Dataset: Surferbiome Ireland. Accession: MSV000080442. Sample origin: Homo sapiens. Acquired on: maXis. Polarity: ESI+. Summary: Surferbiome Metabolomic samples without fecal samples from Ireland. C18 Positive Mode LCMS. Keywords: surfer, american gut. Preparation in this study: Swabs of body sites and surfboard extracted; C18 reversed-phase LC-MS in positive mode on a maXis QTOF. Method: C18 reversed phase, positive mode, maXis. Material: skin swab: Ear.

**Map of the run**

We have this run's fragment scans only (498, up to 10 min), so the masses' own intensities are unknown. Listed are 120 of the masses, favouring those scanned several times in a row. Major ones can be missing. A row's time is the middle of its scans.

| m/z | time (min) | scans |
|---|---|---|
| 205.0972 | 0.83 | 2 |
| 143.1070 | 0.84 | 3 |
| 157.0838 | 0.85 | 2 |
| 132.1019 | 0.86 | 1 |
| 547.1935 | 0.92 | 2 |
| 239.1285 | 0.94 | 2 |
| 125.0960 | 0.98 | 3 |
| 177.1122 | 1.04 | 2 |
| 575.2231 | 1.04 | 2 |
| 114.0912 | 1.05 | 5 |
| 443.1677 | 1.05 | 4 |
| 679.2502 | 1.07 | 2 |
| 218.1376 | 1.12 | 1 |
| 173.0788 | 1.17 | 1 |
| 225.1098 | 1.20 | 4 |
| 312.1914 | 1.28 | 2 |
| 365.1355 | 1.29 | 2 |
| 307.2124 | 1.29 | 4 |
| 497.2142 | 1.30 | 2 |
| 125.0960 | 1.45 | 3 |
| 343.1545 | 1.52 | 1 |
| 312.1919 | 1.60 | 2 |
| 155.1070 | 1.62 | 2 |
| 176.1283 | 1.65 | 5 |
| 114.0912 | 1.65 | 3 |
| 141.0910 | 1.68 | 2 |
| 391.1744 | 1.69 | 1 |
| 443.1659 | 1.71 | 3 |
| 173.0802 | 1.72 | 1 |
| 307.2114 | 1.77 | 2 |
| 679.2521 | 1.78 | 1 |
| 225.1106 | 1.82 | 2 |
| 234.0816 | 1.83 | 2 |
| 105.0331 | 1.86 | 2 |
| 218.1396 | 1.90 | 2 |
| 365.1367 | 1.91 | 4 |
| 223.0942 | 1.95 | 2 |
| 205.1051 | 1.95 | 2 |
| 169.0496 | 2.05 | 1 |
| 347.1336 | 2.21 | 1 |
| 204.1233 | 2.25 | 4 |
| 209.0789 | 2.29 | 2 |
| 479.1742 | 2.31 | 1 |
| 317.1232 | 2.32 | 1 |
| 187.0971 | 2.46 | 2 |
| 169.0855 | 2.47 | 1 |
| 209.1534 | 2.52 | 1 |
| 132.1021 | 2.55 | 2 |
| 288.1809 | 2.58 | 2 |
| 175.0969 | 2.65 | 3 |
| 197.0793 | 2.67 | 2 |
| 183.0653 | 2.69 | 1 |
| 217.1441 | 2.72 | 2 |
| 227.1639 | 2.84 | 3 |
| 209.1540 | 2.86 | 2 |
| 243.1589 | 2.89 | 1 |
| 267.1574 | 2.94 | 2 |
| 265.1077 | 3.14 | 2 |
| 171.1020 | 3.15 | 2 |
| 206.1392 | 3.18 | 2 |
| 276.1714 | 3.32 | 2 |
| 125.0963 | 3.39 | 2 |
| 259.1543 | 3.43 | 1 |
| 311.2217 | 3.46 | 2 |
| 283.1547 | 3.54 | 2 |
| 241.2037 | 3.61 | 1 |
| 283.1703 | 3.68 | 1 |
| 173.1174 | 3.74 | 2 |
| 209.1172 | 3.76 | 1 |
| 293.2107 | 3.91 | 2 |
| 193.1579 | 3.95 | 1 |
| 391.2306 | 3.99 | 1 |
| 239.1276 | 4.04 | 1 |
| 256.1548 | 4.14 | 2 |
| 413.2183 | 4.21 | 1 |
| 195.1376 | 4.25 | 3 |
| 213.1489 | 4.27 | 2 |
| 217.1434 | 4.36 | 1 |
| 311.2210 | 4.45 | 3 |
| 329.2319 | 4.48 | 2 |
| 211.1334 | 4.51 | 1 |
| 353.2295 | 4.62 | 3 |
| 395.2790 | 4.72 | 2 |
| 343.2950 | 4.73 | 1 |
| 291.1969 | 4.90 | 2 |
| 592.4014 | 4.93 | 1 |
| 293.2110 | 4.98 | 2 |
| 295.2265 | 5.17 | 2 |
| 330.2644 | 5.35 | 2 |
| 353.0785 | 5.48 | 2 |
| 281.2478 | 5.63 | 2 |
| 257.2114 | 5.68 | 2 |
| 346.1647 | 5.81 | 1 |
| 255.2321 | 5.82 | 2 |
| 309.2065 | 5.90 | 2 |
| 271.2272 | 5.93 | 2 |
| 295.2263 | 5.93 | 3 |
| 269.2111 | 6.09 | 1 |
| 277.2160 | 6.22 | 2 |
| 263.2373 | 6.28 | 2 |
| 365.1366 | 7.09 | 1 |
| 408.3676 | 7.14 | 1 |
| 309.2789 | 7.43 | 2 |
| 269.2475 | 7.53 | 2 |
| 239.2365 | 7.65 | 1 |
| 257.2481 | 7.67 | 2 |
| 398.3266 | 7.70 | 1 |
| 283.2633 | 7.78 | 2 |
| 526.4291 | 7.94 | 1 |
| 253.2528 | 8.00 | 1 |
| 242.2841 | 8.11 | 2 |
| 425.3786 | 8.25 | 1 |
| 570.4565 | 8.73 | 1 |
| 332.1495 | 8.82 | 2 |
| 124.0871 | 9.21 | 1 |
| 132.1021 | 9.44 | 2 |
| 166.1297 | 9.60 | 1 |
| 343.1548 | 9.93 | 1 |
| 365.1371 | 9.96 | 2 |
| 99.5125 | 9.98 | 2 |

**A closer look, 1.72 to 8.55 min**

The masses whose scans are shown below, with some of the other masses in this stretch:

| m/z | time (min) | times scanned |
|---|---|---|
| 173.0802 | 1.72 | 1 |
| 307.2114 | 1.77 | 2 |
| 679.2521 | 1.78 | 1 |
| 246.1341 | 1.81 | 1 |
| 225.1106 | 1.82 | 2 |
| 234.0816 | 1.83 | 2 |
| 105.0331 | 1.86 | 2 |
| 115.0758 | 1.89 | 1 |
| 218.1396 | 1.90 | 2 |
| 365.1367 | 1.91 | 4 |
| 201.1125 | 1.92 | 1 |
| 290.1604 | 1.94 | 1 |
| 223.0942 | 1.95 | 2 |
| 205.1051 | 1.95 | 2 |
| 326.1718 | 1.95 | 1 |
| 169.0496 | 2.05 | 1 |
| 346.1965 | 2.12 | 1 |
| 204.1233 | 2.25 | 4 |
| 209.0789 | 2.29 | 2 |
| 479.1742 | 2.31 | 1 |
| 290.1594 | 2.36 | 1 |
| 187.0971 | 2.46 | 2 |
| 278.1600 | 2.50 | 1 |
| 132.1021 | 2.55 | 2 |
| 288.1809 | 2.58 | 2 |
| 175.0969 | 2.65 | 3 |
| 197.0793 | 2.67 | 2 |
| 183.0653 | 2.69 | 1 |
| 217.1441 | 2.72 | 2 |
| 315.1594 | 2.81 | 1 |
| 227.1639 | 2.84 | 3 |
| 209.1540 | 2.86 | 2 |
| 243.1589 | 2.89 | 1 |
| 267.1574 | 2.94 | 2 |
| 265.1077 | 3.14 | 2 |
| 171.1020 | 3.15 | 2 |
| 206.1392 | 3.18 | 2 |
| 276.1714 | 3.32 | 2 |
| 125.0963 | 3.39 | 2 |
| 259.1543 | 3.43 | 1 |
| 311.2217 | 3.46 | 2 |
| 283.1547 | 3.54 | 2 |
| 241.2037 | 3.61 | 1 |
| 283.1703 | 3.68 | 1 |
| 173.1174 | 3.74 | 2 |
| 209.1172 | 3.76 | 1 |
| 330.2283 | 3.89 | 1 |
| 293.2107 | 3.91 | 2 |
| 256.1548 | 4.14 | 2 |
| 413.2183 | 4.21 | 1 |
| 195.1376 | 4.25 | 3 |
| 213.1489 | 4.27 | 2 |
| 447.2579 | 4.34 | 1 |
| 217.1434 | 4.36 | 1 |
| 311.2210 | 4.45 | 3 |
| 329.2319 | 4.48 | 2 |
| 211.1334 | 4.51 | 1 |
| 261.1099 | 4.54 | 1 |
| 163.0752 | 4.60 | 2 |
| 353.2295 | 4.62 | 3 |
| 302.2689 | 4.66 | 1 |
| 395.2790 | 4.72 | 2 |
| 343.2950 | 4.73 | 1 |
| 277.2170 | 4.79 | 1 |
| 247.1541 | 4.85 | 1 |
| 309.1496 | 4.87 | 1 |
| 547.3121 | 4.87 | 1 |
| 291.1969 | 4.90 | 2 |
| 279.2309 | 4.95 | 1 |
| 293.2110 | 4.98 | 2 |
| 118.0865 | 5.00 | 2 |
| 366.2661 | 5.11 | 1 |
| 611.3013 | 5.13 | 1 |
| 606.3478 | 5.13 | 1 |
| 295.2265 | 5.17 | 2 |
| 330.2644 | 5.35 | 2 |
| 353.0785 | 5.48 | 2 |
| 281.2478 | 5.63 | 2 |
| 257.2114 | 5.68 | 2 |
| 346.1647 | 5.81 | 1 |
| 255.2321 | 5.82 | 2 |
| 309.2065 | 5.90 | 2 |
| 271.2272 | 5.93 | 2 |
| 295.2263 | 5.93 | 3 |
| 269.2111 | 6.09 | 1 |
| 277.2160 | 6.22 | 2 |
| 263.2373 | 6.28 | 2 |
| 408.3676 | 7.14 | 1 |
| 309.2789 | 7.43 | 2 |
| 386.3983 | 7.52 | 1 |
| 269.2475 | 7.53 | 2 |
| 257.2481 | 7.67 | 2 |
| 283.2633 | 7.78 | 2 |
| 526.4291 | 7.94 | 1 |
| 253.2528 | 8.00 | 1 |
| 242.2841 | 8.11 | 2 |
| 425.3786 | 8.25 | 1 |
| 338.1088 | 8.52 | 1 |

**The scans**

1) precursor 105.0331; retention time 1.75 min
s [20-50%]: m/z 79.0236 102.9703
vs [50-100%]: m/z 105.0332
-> Tentative composition C7H5O+. May be an in-source fragment.

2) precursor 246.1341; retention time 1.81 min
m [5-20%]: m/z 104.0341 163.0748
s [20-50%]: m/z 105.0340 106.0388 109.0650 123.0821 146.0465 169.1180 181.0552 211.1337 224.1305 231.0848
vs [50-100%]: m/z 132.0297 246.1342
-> Tentative composition C11H20NO5+. Some main peaks are unassigned, so the spectrum may be mixed.

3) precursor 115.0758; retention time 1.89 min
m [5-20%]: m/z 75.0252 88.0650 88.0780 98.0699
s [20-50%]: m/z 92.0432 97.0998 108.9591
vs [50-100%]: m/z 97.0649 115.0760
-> Losses from the precursor: H2O to 97.0649. Ion C6H11O2+, likely [M+H]+ of C6H10O2; structure open.

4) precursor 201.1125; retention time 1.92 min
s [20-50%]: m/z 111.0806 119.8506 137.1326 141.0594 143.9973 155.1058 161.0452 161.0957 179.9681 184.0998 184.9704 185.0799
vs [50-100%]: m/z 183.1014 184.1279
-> Losses from the precursor: H2O to 183.1014, CH2O2 to 155.1058. Ion C10H17O4+, likely [M+H]+ of C10H16O4; structure open. Some main peaks are unassigned, so the spectrum may be mixed.

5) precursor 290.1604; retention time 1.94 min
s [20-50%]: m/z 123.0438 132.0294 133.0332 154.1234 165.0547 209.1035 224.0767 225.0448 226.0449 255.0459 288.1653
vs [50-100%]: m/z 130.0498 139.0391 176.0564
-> Tentative composition C13H24NO6+. Some main peaks are unassigned, so the spectrum may be mixed.

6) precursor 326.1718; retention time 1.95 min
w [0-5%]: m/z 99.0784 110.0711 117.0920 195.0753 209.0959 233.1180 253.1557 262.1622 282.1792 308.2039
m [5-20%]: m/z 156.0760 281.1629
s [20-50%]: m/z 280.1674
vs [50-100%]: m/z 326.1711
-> Low-mass fragments fit 156.0760 C6H10N3O2+. Tentative formulas, best first: C15H24N3O5+, score 0.75. Top candidate: [M+H]+ of C15H23N3O5. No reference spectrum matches.

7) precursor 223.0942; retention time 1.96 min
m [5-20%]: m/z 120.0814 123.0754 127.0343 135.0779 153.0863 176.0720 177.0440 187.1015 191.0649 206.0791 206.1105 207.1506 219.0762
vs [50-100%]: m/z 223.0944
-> Appears at about the same time as scan 4, and the two masses fit one molecule, C10H16O4, as [M+H]+ there and [M+Na]+ here. Going by this scan only: Low-mass fragments fit 120.0814 C8H10N+. Possible markers: 120.0814 (phenylalanine immonium). No confident formula. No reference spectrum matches.

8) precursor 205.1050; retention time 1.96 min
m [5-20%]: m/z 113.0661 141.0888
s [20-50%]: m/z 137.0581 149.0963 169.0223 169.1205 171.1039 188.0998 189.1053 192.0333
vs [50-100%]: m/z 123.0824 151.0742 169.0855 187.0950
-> Losses from the precursor: H2O to 187.0950, CH2O2 + H2O to 141.0888. No confident formula. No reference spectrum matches.

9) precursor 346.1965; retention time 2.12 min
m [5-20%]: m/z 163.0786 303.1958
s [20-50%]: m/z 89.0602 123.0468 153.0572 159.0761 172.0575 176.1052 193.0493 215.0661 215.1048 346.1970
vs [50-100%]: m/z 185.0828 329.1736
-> Low-mass fragments fit 159.0761 C6H11N2O3+, 89.0602 C4H9O2+. Possible markers: 89.0602 (polyethylene glycol unit). No confident formula. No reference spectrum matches.

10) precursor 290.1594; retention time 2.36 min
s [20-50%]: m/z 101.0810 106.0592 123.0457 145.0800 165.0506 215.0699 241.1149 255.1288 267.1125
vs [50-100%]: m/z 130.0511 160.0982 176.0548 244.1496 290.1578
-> No confident formula. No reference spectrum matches.

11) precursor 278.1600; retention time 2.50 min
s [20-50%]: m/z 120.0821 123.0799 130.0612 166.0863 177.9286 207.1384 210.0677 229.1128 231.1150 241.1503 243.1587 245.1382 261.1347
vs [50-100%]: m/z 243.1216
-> Losses from the precursor: H2O + NH3 to 243.1216. No confident formula. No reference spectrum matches.

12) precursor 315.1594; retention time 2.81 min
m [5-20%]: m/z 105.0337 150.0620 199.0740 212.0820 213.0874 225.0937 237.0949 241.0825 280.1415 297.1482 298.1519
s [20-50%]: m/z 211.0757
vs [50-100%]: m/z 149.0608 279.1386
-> Losses from the precursor: H2O to 297.1482, 2 H2O to 279.1386. Tentative composition C19H23O4+. Another ion of the same compound would help confirm this. Estimated probability 0.62.

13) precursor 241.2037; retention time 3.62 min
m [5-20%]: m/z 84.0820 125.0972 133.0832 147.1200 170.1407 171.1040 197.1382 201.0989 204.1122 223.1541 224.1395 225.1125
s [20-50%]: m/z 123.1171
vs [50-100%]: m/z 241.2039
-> No confident formula. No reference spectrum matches.

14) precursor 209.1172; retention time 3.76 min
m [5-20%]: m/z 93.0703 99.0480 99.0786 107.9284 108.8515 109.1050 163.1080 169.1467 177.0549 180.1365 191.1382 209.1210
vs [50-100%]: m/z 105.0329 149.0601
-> Ion C12H17O3+, likely [M+H]+ of C12H16O3; structure open. Estimated probability 0.83.
Candidates for C12H16O3 [M+H]+, with the chance of each:
2-propan-2-yloxyethyl benzoate, CC(C)OCCOC(=O)c1ccccc1 0.07
4-(2,3-dihydro-1,4-benzodioxin-6-yl)butan-2-ol, CC(O)CCc1ccc2c(c1)OCCO2 0.03
something else 0.90

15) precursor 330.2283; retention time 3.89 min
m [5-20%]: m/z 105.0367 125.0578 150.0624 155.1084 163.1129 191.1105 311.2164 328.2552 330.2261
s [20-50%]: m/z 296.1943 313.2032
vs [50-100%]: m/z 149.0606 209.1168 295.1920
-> Losses from the precursor: H2O + NH3 to 295.1920. Composition C17H32NO5+; not identified further.

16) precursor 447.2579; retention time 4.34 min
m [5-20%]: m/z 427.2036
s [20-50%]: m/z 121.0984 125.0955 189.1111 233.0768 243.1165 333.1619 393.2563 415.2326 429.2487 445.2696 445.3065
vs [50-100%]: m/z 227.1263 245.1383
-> Losses from the precursor: CH4O to 415.2326. No confident formula. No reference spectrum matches.

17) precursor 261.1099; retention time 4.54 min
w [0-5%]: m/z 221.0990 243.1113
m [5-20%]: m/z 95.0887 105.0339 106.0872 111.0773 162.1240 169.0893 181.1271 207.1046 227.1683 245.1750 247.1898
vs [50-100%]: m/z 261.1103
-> Tentative composition C13H18NaO4+. Another ion of the same compound would help confirm this.

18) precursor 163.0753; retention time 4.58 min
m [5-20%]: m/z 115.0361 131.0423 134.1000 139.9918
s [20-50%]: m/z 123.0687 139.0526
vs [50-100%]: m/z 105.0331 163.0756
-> Ion C10H11O2+, likely [M+H]+ of C10H10O2; structure open.

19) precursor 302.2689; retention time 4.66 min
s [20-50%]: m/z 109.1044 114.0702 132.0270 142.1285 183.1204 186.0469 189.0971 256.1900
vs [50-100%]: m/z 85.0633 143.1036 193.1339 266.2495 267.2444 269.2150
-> Tentative composition C17H36NO3+. This scan alone may not settle the call. Some main peaks are unassigned, so the spectrum may be mixed.

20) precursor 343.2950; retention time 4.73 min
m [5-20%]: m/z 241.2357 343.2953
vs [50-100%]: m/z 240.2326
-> Composition C19H39N2O3+; not identified further. Estimated probability 0.98. Class: Carboxylic acids and derivatives. This scan alone may not settle the call.

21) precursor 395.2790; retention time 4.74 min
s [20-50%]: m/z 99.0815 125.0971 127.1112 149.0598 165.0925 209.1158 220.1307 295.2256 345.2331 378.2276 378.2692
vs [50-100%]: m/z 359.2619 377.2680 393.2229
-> Losses from the precursor: H2O to 377.2680. Tentative composition C23H39O5+. Some main peaks are unassigned, so the spectrum may be mixed.

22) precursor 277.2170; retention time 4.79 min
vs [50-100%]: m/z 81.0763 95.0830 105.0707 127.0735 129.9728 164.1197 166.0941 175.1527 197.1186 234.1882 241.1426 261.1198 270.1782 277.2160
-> Tentative composition C18H29O2+. Some main peaks are unassigned, so the spectrum may be mixed.

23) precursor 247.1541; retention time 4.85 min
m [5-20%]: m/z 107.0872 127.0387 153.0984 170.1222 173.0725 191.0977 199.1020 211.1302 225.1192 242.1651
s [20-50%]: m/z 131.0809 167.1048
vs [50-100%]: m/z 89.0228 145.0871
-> Tentative composition C12H23O5+. Some main peaks are unassigned, so the spectrum may be mixed.

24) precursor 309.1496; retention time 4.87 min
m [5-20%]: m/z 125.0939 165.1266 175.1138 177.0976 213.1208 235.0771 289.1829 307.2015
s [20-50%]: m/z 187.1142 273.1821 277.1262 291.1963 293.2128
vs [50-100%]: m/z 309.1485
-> Tentative composition C20H21O3+. This scan alone may not settle the call. Some main peaks are unassigned, so the spectrum may be mixed.

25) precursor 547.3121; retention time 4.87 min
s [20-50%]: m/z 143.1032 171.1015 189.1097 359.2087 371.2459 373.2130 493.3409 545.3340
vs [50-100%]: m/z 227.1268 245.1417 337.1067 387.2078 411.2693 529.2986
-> Losses from the precursor: H2O to 529.2986. No confident formula. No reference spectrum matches.

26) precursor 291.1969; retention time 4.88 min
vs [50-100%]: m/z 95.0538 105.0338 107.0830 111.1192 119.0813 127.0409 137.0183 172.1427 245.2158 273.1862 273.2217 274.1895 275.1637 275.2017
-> Losses from the precursor: H2O to 273.1862. Tentative composition C18H27O3+. Some main peaks are unassigned, so the spectrum may be mixed.

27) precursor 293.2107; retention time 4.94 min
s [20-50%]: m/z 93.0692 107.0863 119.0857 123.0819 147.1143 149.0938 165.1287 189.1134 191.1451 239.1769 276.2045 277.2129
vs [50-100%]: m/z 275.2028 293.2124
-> Tentative composition C18H29O3+. This scan alone may not settle the call. Some main peaks are unassigned, so the spectrum may be mixed.

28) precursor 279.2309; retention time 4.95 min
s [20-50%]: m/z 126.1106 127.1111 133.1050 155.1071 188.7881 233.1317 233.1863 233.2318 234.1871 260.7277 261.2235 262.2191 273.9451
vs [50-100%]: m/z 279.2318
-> Composition C18H31O2+; not identified further. This scan alone may not settle the call. Some main peaks are unassigned, so the spectrum may be mixed.

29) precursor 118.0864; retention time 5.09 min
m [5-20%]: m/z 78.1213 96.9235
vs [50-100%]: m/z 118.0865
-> Tentative composition C5H12NO2+. This scan alone may not settle the call.

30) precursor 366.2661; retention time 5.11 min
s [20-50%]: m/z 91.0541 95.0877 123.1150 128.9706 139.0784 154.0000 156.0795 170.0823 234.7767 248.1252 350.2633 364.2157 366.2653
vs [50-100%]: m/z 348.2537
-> Losses from the precursor: H2O to 348.2537. Tentative composition C21H36NO4+. Some main peaks are unassigned, so the spectrum may be mixed.

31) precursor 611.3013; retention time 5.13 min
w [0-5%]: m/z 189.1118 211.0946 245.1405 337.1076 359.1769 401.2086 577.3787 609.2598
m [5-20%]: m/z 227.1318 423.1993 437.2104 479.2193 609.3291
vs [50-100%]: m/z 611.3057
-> Composition C29H48NaO12+; not identified further. Another ion of the same compound would help confirm this.

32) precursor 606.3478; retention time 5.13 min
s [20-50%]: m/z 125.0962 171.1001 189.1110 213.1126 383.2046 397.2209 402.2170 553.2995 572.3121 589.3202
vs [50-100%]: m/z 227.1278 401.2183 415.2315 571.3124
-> Losses from the precursor: NH3 to 589.3202. Tentative composition C29H52NO12+.

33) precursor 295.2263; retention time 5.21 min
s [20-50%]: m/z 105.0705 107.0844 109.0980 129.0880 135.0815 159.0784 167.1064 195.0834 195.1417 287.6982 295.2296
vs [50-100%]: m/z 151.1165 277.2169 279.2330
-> Tentative composition C18H31O3+. Some main peaks are unassigned, so the spectrum may be mixed.

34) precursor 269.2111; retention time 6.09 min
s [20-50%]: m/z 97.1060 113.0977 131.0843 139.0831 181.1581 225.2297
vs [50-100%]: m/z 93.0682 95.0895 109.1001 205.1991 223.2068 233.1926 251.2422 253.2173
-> Composition C16H29O3+; not identified further. This scan alone may not settle the call. Some main peaks are unassigned, so the spectrum may be mixed.

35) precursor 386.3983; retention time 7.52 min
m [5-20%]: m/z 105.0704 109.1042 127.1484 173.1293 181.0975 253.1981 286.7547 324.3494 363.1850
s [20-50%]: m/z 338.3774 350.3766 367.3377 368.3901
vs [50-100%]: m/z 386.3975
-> Losses from the precursor: 2 H2O to 350.3766. Low-mass fragments fit 127.1484 C9H19+, 105.0704 C8H9+. Tentative formulas, best first: C24H52NO2+, score 0.62. Top candidate: [M+H]+ of C24H51NO2. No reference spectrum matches.

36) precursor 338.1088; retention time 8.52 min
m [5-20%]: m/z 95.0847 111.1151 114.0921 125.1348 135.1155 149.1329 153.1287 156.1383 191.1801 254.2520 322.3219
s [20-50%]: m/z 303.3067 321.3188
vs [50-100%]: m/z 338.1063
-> Low-mass fragments fit 114.0921 C6H12NO+, 95.0847 C7H11+. No confident formula. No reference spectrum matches.

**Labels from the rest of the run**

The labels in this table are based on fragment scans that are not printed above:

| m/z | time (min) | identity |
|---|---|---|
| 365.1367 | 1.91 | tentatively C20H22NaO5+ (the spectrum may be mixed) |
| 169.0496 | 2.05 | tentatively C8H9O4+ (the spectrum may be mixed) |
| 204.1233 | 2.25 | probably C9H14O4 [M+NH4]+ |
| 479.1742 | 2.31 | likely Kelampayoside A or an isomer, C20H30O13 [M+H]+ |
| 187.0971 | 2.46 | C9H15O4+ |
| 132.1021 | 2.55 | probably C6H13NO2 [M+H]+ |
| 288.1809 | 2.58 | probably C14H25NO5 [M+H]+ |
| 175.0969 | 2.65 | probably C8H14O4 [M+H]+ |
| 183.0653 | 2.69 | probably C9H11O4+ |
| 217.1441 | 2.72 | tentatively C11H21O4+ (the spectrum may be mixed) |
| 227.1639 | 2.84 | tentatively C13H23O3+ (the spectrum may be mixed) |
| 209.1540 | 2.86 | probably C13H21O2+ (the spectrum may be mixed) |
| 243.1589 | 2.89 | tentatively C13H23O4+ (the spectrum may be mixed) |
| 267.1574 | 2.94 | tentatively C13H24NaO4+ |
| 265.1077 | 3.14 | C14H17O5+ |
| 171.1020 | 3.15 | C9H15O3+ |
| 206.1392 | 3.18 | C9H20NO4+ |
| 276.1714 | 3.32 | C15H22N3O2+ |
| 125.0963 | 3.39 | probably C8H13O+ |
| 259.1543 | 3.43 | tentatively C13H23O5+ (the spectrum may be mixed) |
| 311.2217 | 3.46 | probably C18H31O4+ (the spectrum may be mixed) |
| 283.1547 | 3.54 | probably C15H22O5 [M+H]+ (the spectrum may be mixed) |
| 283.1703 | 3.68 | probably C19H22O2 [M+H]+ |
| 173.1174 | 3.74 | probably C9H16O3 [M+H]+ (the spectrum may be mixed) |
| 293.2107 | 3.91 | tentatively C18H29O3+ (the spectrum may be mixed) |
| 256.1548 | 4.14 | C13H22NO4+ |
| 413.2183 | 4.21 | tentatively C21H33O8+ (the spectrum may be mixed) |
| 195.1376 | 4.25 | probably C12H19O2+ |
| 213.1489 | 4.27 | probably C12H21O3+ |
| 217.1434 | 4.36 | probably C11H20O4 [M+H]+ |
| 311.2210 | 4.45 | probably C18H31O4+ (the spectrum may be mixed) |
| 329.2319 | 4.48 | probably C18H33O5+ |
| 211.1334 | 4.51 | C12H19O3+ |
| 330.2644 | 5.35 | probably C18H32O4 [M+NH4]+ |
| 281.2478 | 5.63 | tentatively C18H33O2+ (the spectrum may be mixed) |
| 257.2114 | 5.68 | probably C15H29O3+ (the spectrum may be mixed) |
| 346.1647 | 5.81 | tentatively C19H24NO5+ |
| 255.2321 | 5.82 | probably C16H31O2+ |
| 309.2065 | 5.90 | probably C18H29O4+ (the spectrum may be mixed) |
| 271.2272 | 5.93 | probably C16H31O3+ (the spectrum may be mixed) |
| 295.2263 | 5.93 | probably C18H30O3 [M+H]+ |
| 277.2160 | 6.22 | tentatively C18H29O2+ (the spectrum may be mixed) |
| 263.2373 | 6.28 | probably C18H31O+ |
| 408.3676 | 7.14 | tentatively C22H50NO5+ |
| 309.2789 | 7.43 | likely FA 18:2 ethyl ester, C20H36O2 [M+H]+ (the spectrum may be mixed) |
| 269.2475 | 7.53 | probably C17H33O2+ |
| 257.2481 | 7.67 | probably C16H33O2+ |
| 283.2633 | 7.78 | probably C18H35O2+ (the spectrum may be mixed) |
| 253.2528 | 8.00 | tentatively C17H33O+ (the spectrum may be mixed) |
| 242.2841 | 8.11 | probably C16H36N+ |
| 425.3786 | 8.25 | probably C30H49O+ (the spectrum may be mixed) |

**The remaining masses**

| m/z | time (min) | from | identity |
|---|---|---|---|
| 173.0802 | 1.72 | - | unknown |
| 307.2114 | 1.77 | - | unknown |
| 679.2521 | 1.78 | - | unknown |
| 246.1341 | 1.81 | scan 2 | tentatively C11H20NO5+ (the spectrum may be mixed) |
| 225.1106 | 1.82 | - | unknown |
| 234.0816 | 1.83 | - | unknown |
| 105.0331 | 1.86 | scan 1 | tentatively C7H5O+ |
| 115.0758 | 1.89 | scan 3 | probably C6H10O2 [M+H]+ |
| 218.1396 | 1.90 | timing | probably [M+NH4]+ of the molecule that gives 201.1125 (C10H16O4) |
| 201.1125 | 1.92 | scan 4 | probably C10H16O4 [M+H]+ (the spectrum may be mixed) |
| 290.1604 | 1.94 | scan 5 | tentatively C13H24NO6+ (the spectrum may be mixed) |
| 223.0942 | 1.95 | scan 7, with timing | probably [M+Na]+ of the molecule that gives 201.1125 (C10H16O4) |
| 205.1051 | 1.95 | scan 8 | unknown |
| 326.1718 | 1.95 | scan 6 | unknown |
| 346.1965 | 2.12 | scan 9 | unknown |
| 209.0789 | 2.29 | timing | probably [M+Na]+ of the molecule that gives 204.1233 (C9H14O4) |
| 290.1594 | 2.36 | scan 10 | unknown |
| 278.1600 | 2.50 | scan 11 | unknown |
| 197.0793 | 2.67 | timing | probably [M+Na]+ of the molecule that gives 175.0969 (C8H14O4) |
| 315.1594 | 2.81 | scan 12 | tentatively C19H23O4+ |
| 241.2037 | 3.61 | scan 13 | unknown |
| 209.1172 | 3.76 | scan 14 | probably C12H16O3 [M+H]+ |
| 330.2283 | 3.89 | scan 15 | probably C17H32NO5+ |
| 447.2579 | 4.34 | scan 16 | unknown |
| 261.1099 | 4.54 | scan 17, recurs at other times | tentatively C13H18NaO4+ (perhaps background, or a peak's tail) |
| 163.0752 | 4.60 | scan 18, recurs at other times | probably C10H10O2 [M+H]+ (perhaps background, or a peak's tail) |
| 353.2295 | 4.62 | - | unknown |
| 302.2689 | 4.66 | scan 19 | tentatively C17H36NO3+ (the spectrum may be mixed) |
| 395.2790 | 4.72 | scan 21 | tentatively C23H39O5+ (the spectrum may be mixed) |
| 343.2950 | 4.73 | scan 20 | probably C19H39N2O3+ |
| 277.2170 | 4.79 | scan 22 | tentatively C18H29O2+ (the spectrum may be mixed) |
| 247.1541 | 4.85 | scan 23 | tentatively C12H23O5+ (the spectrum may be mixed) |
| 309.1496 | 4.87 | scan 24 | tentatively C20H21O3+ (the spectrum may be mixed) |
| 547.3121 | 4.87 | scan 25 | unknown |
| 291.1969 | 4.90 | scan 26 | tentatively C18H27O3+ (the spectrum may be mixed) |
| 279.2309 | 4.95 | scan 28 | probably C18H31O2+ (the spectrum may be mixed) |
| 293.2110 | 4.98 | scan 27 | tentatively C18H29O3+ (the spectrum may be mixed) |
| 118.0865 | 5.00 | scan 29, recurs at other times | tentatively C5H12NO2+ (perhaps background, or a peak's tail) |
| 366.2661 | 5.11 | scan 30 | tentatively C21H36NO4+ (the spectrum may be mixed) |
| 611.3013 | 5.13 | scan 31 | probably C29H48NaO12+ |
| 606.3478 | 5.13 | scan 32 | tentatively C29H52NO12+ |
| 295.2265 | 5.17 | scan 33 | tentatively C18H31O3+ (the spectrum may be mixed) |
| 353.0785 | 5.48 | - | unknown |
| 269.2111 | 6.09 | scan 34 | probably C16H29O3+ (the spectrum may be mixed) |
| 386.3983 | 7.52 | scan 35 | unknown |
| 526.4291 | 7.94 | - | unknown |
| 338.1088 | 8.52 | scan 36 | unknown |

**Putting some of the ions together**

- At 1.92 min, 3 masses probably come from one molecule, C10H16O4: 201.1125 [M+H]+, 223.0942 [M+Na]+ and 218.1396 [M+NH4]+.
- At 2.25 min, 2 masses probably come from one molecule, C9H14O4: 204.1233 [M+NH4]+ and 209.0789 [M+Na]+.
- At 2.65 min, 2 masses probably come from one molecule, C8H14O4: 175.0969 [M+H]+ and 197.0793 [M+Na]+.